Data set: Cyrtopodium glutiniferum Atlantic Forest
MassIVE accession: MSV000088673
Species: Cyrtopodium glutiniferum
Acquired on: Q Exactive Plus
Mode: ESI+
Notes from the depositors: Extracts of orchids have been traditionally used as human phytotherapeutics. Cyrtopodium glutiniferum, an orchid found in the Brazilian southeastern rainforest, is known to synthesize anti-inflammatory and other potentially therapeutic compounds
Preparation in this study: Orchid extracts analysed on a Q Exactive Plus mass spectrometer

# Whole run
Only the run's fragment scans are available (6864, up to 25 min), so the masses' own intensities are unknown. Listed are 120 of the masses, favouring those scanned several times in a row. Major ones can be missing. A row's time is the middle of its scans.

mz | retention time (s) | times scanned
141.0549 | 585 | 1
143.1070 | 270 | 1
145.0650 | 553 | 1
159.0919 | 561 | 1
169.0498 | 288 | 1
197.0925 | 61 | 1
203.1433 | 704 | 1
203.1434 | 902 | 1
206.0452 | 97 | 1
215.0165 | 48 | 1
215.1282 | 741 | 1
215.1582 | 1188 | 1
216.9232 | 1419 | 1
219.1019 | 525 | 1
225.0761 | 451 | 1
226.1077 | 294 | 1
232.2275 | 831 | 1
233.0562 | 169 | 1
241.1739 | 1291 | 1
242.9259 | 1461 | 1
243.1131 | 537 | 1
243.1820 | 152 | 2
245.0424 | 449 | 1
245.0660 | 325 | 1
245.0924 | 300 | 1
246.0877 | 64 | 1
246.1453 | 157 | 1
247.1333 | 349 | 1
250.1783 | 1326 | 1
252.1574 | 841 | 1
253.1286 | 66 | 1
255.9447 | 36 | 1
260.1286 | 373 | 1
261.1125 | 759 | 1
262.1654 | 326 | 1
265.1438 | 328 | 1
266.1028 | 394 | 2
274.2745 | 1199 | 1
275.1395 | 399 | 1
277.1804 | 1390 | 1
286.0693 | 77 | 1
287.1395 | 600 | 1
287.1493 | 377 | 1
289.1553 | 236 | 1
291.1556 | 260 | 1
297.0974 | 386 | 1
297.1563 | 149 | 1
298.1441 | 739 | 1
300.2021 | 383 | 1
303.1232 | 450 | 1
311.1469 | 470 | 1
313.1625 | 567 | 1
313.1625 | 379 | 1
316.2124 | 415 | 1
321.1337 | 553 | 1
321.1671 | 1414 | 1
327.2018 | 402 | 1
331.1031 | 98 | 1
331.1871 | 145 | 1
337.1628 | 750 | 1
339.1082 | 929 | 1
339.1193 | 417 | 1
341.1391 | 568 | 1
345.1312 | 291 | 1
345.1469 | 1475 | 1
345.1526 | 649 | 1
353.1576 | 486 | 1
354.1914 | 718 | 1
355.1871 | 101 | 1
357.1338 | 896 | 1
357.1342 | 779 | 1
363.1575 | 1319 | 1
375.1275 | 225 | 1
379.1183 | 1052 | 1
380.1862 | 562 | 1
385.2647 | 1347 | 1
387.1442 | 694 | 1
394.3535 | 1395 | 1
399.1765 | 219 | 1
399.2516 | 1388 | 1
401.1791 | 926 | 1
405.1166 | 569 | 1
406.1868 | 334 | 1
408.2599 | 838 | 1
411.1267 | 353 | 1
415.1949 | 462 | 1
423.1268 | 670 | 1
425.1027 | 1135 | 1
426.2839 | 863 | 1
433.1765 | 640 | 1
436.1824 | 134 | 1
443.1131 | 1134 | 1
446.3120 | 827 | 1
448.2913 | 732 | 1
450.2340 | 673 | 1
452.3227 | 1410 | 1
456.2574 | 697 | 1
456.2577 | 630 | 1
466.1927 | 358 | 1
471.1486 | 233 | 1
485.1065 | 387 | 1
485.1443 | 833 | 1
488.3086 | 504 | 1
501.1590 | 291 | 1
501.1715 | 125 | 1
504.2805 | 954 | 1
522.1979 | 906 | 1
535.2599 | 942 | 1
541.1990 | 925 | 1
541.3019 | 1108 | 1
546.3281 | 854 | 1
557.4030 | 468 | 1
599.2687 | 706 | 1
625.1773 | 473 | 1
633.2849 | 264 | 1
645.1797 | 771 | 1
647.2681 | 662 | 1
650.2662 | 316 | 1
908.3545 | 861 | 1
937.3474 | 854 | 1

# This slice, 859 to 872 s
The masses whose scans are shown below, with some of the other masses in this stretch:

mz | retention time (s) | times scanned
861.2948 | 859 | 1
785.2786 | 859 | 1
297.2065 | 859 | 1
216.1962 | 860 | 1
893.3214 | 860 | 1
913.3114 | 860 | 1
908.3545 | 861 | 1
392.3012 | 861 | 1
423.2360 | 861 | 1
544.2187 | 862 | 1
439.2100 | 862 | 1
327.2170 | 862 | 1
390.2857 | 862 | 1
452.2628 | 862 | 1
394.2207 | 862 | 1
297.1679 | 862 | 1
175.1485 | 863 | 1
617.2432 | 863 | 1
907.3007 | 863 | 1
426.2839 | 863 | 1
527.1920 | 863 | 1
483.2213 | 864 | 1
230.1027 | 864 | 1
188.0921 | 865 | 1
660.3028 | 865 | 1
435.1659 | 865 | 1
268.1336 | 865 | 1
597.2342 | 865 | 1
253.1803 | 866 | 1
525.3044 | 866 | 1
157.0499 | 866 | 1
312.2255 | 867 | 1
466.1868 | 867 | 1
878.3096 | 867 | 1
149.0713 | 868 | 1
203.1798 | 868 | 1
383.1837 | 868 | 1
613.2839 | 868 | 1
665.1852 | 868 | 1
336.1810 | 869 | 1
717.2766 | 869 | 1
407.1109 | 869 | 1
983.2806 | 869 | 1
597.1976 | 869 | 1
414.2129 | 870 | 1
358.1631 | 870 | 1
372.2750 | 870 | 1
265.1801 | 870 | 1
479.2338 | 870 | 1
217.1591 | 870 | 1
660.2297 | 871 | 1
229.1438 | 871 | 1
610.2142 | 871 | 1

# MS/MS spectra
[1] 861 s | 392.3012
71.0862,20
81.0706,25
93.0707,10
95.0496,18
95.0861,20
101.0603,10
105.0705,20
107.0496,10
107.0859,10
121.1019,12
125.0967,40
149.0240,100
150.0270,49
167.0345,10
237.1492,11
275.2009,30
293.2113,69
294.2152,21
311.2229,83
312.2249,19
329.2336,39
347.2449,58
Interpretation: Ion formula probably C20H42NO6+. (p = 0.59).
Fragment ions: 71.0862 C5H11+; 81.0706 C6H9+; 93.0707 C7H9+; 95.0496 C6H7O+; 95.0861 C7H11+; 101.0603 C5H9O2+; 105.0705 C8H9+; 107.0496 C7H7O+; 107.0859 C8H11+; 121.1019 C9H13+; 125.0967 C8H13O+; 311.2229 C18H31O4+; 329.2336 C18H33O5+; 347.2449 C18H35O6+

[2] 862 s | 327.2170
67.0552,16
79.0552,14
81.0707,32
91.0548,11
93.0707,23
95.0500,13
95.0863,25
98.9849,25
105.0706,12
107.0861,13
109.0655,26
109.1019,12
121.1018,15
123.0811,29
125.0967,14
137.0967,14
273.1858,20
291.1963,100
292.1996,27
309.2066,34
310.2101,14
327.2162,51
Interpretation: Precursor loses H2O to 309.2066, 2 H2O to 291.1963, 3 H2O to 273.1858. Small ions: 137.0967 C9H13O+, 125.0967 C8H13O+, 123.0811 C8H11O+, 121.1018 C9H13+, 109.1019 C8H13+, 109.0655 C7H9O+, 107.0861 C8H11+, 105.0706 C8H9+, 95.0863 C7H11+, 95.0500 C6H7O+, 93.0707 C7H9+, 91.0548 C7H7+, 81.0707 C6H9+.

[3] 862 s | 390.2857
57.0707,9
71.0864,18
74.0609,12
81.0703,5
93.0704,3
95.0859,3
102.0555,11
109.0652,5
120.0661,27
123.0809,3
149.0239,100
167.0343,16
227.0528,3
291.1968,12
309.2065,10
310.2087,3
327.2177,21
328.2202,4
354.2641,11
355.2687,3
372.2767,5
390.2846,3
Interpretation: Likely formula C20H39NO6 ([M+H]+, ion C20H40NO6+). A better scan would help confirm this. (p = 0.71).
Fragment ions: 57.0707 C4H9+; 71.0864 C5H11+; 74.0609 C3H8NO+; 81.0703 C6H9+; 102.0555 C4H8NO2+; 109.0652 C7H9O+; 120.0661 C4H10NO3+; 149.0239 C8H5O3+; 167.0343 C8H7O4+; 291.1968 C18H27O3+; 327.2177 C18H31O5+; 372.2767 C20H38NO5+; 390.2846 C20H40NO6+ (precursor)

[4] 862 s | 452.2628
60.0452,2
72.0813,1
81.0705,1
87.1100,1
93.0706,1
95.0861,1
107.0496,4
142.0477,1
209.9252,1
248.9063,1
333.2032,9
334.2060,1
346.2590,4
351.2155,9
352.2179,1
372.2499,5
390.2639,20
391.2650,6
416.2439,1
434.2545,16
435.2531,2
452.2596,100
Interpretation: Precursor loses H2O to 434.2545. Small ions: 107.0496 C7H7O+, 95.0861 C7H11+, 81.0705 C6H9+.

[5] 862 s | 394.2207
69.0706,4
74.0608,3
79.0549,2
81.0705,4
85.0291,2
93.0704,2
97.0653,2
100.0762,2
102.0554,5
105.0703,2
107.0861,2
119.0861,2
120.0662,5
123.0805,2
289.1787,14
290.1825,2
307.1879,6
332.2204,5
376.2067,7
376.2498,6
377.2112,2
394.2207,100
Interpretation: Likely formula C19H33NO6 ([M+Na]+, ion C19H33NNaO6+). (p = 0.94).
Fragment ions: 69.0706 C5H9+; 74.0608 C3H8NO+; 79.0549 C6H7+; 81.0705 C6H9+; 85.0291 C4H5O2+; 93.0704 C7H9+; 97.0653 C6H9O+; 100.0762 C5H10NO+; 102.0554 C4H8NO2+; 105.0703 C8H9+; 107.0861 C8H11+; 119.0861 C9H11+; 120.0662 C4H10NO3+; 123.0805 C8H11O+; 289.1787 C16H26NaO3+; 332.2204 C18H31NNaO3+; 394.2207 C19H33NNaO6+ (precursor)

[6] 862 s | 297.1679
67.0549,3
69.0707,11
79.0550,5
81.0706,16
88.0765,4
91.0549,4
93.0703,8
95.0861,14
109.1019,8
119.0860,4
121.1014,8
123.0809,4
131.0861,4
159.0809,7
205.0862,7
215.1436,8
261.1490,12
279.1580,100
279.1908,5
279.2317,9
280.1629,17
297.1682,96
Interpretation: Likely formula C14H26O5 ([M+Na]+, ion C14H26NaO5+). A better scan would help confirm this. (p = 0.74).
Fragment ions: 69.0707 C5H9+; 79.0550 C6H7+; 81.0706 C6H9+; 91.0549 C7H7+; 93.0703 C7H9+; 95.0861 C7H11+; 109.1019 C8H13+; 121.1014 C9H13+; 159.0809 C11H11O+; 279.1580 C14H24NaO4+; 297.1682 C14H26NaO5+ (precursor)

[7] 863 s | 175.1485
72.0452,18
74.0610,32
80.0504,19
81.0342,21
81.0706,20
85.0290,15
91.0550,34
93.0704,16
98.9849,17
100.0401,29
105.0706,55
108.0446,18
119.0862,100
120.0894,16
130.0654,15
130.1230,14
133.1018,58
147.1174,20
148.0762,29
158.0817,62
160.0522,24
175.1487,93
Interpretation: Ion formula C13H19+; adduct and structure open.

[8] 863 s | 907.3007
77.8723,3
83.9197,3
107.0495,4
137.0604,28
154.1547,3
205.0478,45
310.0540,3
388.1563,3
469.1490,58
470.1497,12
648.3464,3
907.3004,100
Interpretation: Small ions: 137.0604 C8H9O2+, 107.0495 C7H7O+.

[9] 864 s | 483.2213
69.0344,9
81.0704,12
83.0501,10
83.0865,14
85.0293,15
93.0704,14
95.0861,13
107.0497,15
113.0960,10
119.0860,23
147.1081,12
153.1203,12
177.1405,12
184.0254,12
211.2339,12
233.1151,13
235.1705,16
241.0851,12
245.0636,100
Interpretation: Small ions: 119.0860 C9H11+, 107.0497 C7H7O+, 95.0861 C7H11+, 93.0704 C7H9+, 85.0293 C4H5O2+, 81.0704 C6H9+.

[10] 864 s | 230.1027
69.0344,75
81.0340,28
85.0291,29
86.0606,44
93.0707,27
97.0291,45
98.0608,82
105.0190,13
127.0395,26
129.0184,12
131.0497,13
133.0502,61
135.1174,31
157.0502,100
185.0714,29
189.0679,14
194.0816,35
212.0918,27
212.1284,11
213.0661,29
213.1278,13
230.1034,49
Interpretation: Likely Linamarin, CC(C)(C#N)OC1OC(CO)C(O)C(O)C1O or a close isomer (C10H17NO6, [M+H-H2O]+). (p = 0.77).
Fragment ions: 69.0344 C4H5O+; 81.0340 C5H5O+; 85.0291 C4H5O2+; 86.0606 C4H8NO+; 93.0707 C7H9+; 97.0291 C5H5O2+; 98.0608 C5H8NO+; 105.0190 C3H5O4+; 127.0395 C6H7O3+; 129.0184 C5H5O4+; 131.0497 C9H7O+; 133.0502 C5H9O4+; 157.0502 C7H9O4+; 194.0816 C10H12NO3+; 230.1034 C10H16NO5+ (precursor)

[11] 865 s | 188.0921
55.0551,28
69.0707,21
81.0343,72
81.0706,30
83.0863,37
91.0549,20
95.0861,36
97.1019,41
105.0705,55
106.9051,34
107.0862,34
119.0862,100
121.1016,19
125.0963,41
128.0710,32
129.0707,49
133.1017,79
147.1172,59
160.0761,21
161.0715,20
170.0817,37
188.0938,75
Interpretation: Ion formula C8H14NO4+; adduct and structure open.

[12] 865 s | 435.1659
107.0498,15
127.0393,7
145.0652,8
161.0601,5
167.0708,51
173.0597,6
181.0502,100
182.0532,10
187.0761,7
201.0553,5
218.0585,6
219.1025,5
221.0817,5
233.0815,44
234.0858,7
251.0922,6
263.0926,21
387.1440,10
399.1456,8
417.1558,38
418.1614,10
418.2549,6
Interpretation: Tentatively Ciwujiatone, COc1cc(C(=O)C2COC(c3cc(OC)c(O)c(OC)c3)C2CO)cc(OC)c1O or a related isomer (C22H26O9, [M+H]+). (p = 0.52). Likely class: Furanoid lignans.
Possible structures for C22H26O9 [M+H]+ (probability): Ciwujiatone, COc1cc(C(=O)C2COC(c3cc(OC)c(O)c(OC)c3)C2CO)cc(OC)c1O, p=0.26; COc1cc(C2OCC3C2COC3(O)c2cc(OC)c(O)c(OC)c2)cc(OC)c1O (in silico), p=0.03; none of these, p=0.71
Fragment ions: 107.0498 C7H7O+; 127.0393 C6H7O3+; 145.0652 C10H9O+; 161.0601 C10H9O2+; 167.0708 C9H11O3+; 173.0597 C11H9O2+; 181.0502 C9H9O4+; 187.0761 C12H11O2+; 201.0553 C12H9O3+; 219.1025 C13H15O3+; 221.0817 C12H13O4+; 233.0815 C13H13O4+; 251.0922 C13H15O5+; 263.0926 C14H15O5+; 399.1456 C22H23O7+; 417.1558 C22H25O8+

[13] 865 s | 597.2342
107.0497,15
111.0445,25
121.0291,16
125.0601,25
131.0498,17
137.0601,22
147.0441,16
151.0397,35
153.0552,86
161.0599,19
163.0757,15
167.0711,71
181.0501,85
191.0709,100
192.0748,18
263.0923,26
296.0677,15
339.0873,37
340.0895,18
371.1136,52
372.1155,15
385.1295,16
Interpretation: Likely formula C32H36O11 ([M+H]+, ion C32H37O11+). (p = 0.82).
Fragment ions: 107.0497 C7H7O+; 111.0445 C6H7O2+; 121.0291 C7H5O2+; 125.0601 C7H9O2+; 131.0498 C9H7O+; 137.0601 C8H9O2+; 147.0441 C9H7O2+; 151.0397 C8H7O3+; 153.0552 C8H9O3+; 161.0599 C10H9O2+; 163.0757 C10H11O2+; 167.0711 C9H11O3+; 181.0501 C9H9O4+; 191.0709 C11H11O3+; 263.0923 C14H15O5+; 339.0873 C19H15O6+; 371.1136 C20H19O7+; 385.1295 C21H21O7+

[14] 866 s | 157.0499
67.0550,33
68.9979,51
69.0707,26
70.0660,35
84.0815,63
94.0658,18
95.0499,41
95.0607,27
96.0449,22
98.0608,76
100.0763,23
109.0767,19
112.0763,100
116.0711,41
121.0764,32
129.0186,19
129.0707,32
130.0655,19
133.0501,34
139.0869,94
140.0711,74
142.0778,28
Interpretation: Precursor loses C2H4 to 129.0186. Small ions: 129.0186 C5H5O4+, 96.0449 C5H6NO+, 95.0499 C6H7O+, 94.0658 C6H8N+, 67.0550 C5H7+.

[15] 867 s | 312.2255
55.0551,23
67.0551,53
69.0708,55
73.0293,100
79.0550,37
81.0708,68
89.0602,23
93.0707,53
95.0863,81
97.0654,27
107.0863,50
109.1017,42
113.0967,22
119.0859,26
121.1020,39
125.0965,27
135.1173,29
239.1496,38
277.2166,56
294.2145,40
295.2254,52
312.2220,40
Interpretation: Small ions: 113.0967 C7H13O+, 109.1017 C8H13+, 107.0863 C8H11+, 97.0654 C6H9O+, 95.0863 C7H11+, 93.0707 C7H9+, 89.0602 C4H9O2+, 79.0550 C6H7+.

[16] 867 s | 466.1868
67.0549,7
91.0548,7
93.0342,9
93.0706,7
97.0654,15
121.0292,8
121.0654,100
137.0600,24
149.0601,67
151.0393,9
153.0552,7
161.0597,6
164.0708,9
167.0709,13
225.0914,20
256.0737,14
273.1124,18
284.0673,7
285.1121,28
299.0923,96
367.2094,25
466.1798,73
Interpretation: Small ions: 153.0552 C8H9O3+, 151.0393 C8H7O3+, 121.0654 C8H9O+, 97.0654 C6H9O+, 93.0706 C7H9+, 93.0342 C6H5O+, 91.0548 C7H7+, 67.0549 C5H7+. Candidate ion formulas, none certain: C18H32N3O9S+, score 0.11.

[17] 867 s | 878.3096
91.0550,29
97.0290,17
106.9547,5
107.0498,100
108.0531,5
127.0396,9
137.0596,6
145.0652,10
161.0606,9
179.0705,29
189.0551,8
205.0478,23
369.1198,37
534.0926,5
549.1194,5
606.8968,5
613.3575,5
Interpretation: Small ions: 145.0652 C10H9O+, 127.0396 C6H7O3+, 107.0498 C7H7O+, 97.0290 C5H5O2+, 91.0550 C7H7+.

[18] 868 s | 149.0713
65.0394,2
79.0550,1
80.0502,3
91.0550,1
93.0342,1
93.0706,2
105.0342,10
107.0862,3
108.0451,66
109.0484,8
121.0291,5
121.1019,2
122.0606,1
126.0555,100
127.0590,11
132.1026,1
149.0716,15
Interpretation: Ion formula probably C8H9N2O+. Some main peaks are unassigned, so the spectrum may be mixed.

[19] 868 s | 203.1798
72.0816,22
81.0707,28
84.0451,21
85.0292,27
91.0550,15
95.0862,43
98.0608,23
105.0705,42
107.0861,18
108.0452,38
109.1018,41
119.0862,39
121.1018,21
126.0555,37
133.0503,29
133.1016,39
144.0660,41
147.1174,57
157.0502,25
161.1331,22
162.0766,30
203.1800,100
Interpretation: Ion formula C15H23+; adduct and structure open.

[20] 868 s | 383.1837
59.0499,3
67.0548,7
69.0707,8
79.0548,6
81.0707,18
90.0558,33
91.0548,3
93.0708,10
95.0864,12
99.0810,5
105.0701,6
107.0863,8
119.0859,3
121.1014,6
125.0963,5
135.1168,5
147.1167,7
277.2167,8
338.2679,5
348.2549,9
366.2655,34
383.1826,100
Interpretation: Small ions: 125.0963 C8H13O+, 121.1014 C9H13+, 119.0859 C9H11+, 107.0863 C8H11+, 105.0701 C8H9+, 99.0810 C6H11O+, 95.0864 C7H11+, 93.0708 C7H9+, 91.0548 C7H7+, 90.0558 C3H8NO2+, 81.0707 C6H9+, 79.0548 C6H7+, 67.0548 C5H7+, 59.0499 C3H7O+.

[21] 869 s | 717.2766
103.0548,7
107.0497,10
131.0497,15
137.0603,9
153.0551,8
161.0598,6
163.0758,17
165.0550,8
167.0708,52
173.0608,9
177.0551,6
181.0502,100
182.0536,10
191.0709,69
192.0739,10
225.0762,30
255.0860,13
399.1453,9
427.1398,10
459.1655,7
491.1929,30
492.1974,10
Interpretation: Ion formula probably C36H45O15+. (p = 0.74).
Fragment ions: 103.0548 C8H7+; 107.0497 C7H7O+; 131.0497 C9H7O+; 137.0603 C8H9O2+; 153.0551 C8H9O3+; 161.0598 C10H9O2+; 163.0758 C10H11O2+; 165.0550 C9H9O3+; 167.0708 C9H11O3+; 173.0608 C11H9O2+; 177.0551 C10H9O3+; 181.0502 C9H9O4+; 191.0709 C11H11O3+; 225.0762 C11H13O5+; 399.1453 C22H23O7+; 427.1398 C23H23O8+; 491.1929 C25H31O10+

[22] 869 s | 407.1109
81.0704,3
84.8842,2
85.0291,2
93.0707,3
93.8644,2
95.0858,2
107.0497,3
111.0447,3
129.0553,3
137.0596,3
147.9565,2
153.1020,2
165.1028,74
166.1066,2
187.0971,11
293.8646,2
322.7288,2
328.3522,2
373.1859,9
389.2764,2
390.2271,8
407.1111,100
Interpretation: Ion formula probably C18H24KO8+. Another ion of the same compound would help confirm this.

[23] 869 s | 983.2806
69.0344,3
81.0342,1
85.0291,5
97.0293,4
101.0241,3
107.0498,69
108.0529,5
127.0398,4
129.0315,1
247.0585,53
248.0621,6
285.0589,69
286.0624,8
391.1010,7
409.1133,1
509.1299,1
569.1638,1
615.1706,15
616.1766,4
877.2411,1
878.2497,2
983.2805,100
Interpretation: Small ions: 127.0398 C6H7O3+, 107.0498 C7H7O+, 97.0293 C5H5O2+, 85.0291 C4H5O2+.

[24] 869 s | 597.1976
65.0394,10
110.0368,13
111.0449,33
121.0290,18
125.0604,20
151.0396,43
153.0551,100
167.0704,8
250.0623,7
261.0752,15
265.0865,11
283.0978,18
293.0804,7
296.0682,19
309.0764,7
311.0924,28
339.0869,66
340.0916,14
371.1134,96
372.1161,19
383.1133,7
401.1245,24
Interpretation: Ion formula probably C31H33O12+. (p = 0.82).
Fragment ions: 65.0394 C5H5+; 110.0368 C6H6O2+•; 111.0449 C6H7O2+; 121.0290 C7H5O2+; 125.0604 C7H9O2+; 151.0396 C8H7O3+; 153.0551 C8H9O3+; 167.0704 C9H11O3+; 265.0865 C17H13O3+; 283.0978 C17H15O4+; 311.0924 C18H15O5+; 371.1134 C20H19O7+; 401.1245 C21H21O8+

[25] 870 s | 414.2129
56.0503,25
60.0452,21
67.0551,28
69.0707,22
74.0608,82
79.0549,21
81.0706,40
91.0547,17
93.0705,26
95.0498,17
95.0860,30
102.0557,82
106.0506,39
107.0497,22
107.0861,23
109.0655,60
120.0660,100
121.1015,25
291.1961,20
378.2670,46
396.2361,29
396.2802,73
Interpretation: Ion formula probably C20H32NO8+. This spectrum alone may not be enough to confirm it. (p = 0.55).
Fragment ions: 67.0551 C5H7+; 69.0707 C5H9+; 79.0549 C6H7+; 81.0706 C6H9+; 91.0547 C7H7+; 93.0705 C7H9+; 95.0498 C6H7O+; 95.0860 C7H11+; 107.0497 C7H7O+; 107.0861 C8H11+; 109.0655 C7H9O+; 121.1015 C9H13+; 291.1961 C18H27O3+

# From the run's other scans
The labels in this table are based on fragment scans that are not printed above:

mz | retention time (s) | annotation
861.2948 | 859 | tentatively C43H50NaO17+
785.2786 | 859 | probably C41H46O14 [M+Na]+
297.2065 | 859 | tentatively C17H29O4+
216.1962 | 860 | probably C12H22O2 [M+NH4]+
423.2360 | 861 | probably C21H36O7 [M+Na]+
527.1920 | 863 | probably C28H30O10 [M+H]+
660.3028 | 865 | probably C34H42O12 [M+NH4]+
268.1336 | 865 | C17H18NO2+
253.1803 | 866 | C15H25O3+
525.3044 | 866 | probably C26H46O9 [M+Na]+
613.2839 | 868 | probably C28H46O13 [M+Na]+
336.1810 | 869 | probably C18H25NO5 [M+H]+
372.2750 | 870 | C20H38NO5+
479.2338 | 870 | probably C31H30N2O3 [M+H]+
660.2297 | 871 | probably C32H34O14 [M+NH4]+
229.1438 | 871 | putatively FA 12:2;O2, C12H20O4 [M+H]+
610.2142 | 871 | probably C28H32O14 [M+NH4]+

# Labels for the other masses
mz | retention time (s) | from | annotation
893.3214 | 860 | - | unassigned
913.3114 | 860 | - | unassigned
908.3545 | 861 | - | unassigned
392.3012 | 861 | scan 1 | tentatively C20H42NO6+
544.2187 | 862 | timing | probably [M+NH4]+ of the molecule that gives 527.1920 (C28H30O10)
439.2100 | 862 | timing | probably [M+K]+ of the molecule that gives 423.2360 (C21H36O7)
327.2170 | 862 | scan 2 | unassigned
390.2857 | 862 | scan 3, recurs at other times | probably C20H39NO6 [M+H]+ (perhaps background, or a peak's tail)
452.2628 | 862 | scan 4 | unassigned
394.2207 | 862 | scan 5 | probably C19H33NO6 [M+Na]+
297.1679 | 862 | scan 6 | probably C14H26O5 [M+Na]+
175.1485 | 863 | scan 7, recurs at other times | probably C13H19+ (perhaps background, or a peak's tail)
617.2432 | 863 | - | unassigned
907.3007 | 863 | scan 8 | unassigned
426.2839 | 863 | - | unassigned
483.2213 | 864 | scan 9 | unassigned
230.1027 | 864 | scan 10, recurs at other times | likely Linamarin or an isomer, C10H17NO6 [M+H-H2O]+ (perhaps background, or a peak's tail)
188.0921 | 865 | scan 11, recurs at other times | probably C8H14NO4+ (perhaps background, or a peak's tail)
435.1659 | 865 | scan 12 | tentatively Ciwujiatone or an isomer, C22H26O9 [M+H]+
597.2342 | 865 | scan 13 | probably C32H36O11 [M+H]+
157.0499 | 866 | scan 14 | unassigned
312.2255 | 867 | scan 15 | unassigned
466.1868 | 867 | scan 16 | unassigned
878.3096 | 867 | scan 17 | unassigned
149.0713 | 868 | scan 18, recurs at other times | tentatively C8H9N2O+ (the spectrum may be mixed) (perhaps background, or a peak's tail)
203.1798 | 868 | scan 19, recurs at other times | probably C15H23+ (perhaps background, or a peak's tail)
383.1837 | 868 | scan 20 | unassigned
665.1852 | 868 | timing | probably [M+Na]+ of the molecule that gives 660.2297 (C32H34O14)
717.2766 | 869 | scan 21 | tentatively C36H45O15+
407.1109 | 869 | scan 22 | tentatively C18H24KO8+
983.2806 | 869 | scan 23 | unassigned
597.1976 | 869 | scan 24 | tentatively C31H33O12+
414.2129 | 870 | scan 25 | tentatively C20H32NO8+
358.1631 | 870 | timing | probably [M+Na]+ of the molecule that gives 336.1810 (C18H25NO5)
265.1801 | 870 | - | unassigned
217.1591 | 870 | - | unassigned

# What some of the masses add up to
- At 861 s, 2 masses probably come from one molecule, C21H36O7: 423.2360 [M+Na]+ and 439.2100 [M+K]+.
- At 863 s, 2 masses probably come from one molecule, C28H30O10: 527.1920 [M+H]+ and 544.2187 [M+NH4]+.
- At 869 s, 2 masses probably come from one molecule, C18H25NO5: 336.1810 [M+H]+ and 358.1631 [M+Na]+.
- At 871 s, 2 masses probably come from one molecule, C32H34O14: 660.2297 [M+NH4]+ and 665.1852 [M+Na]+.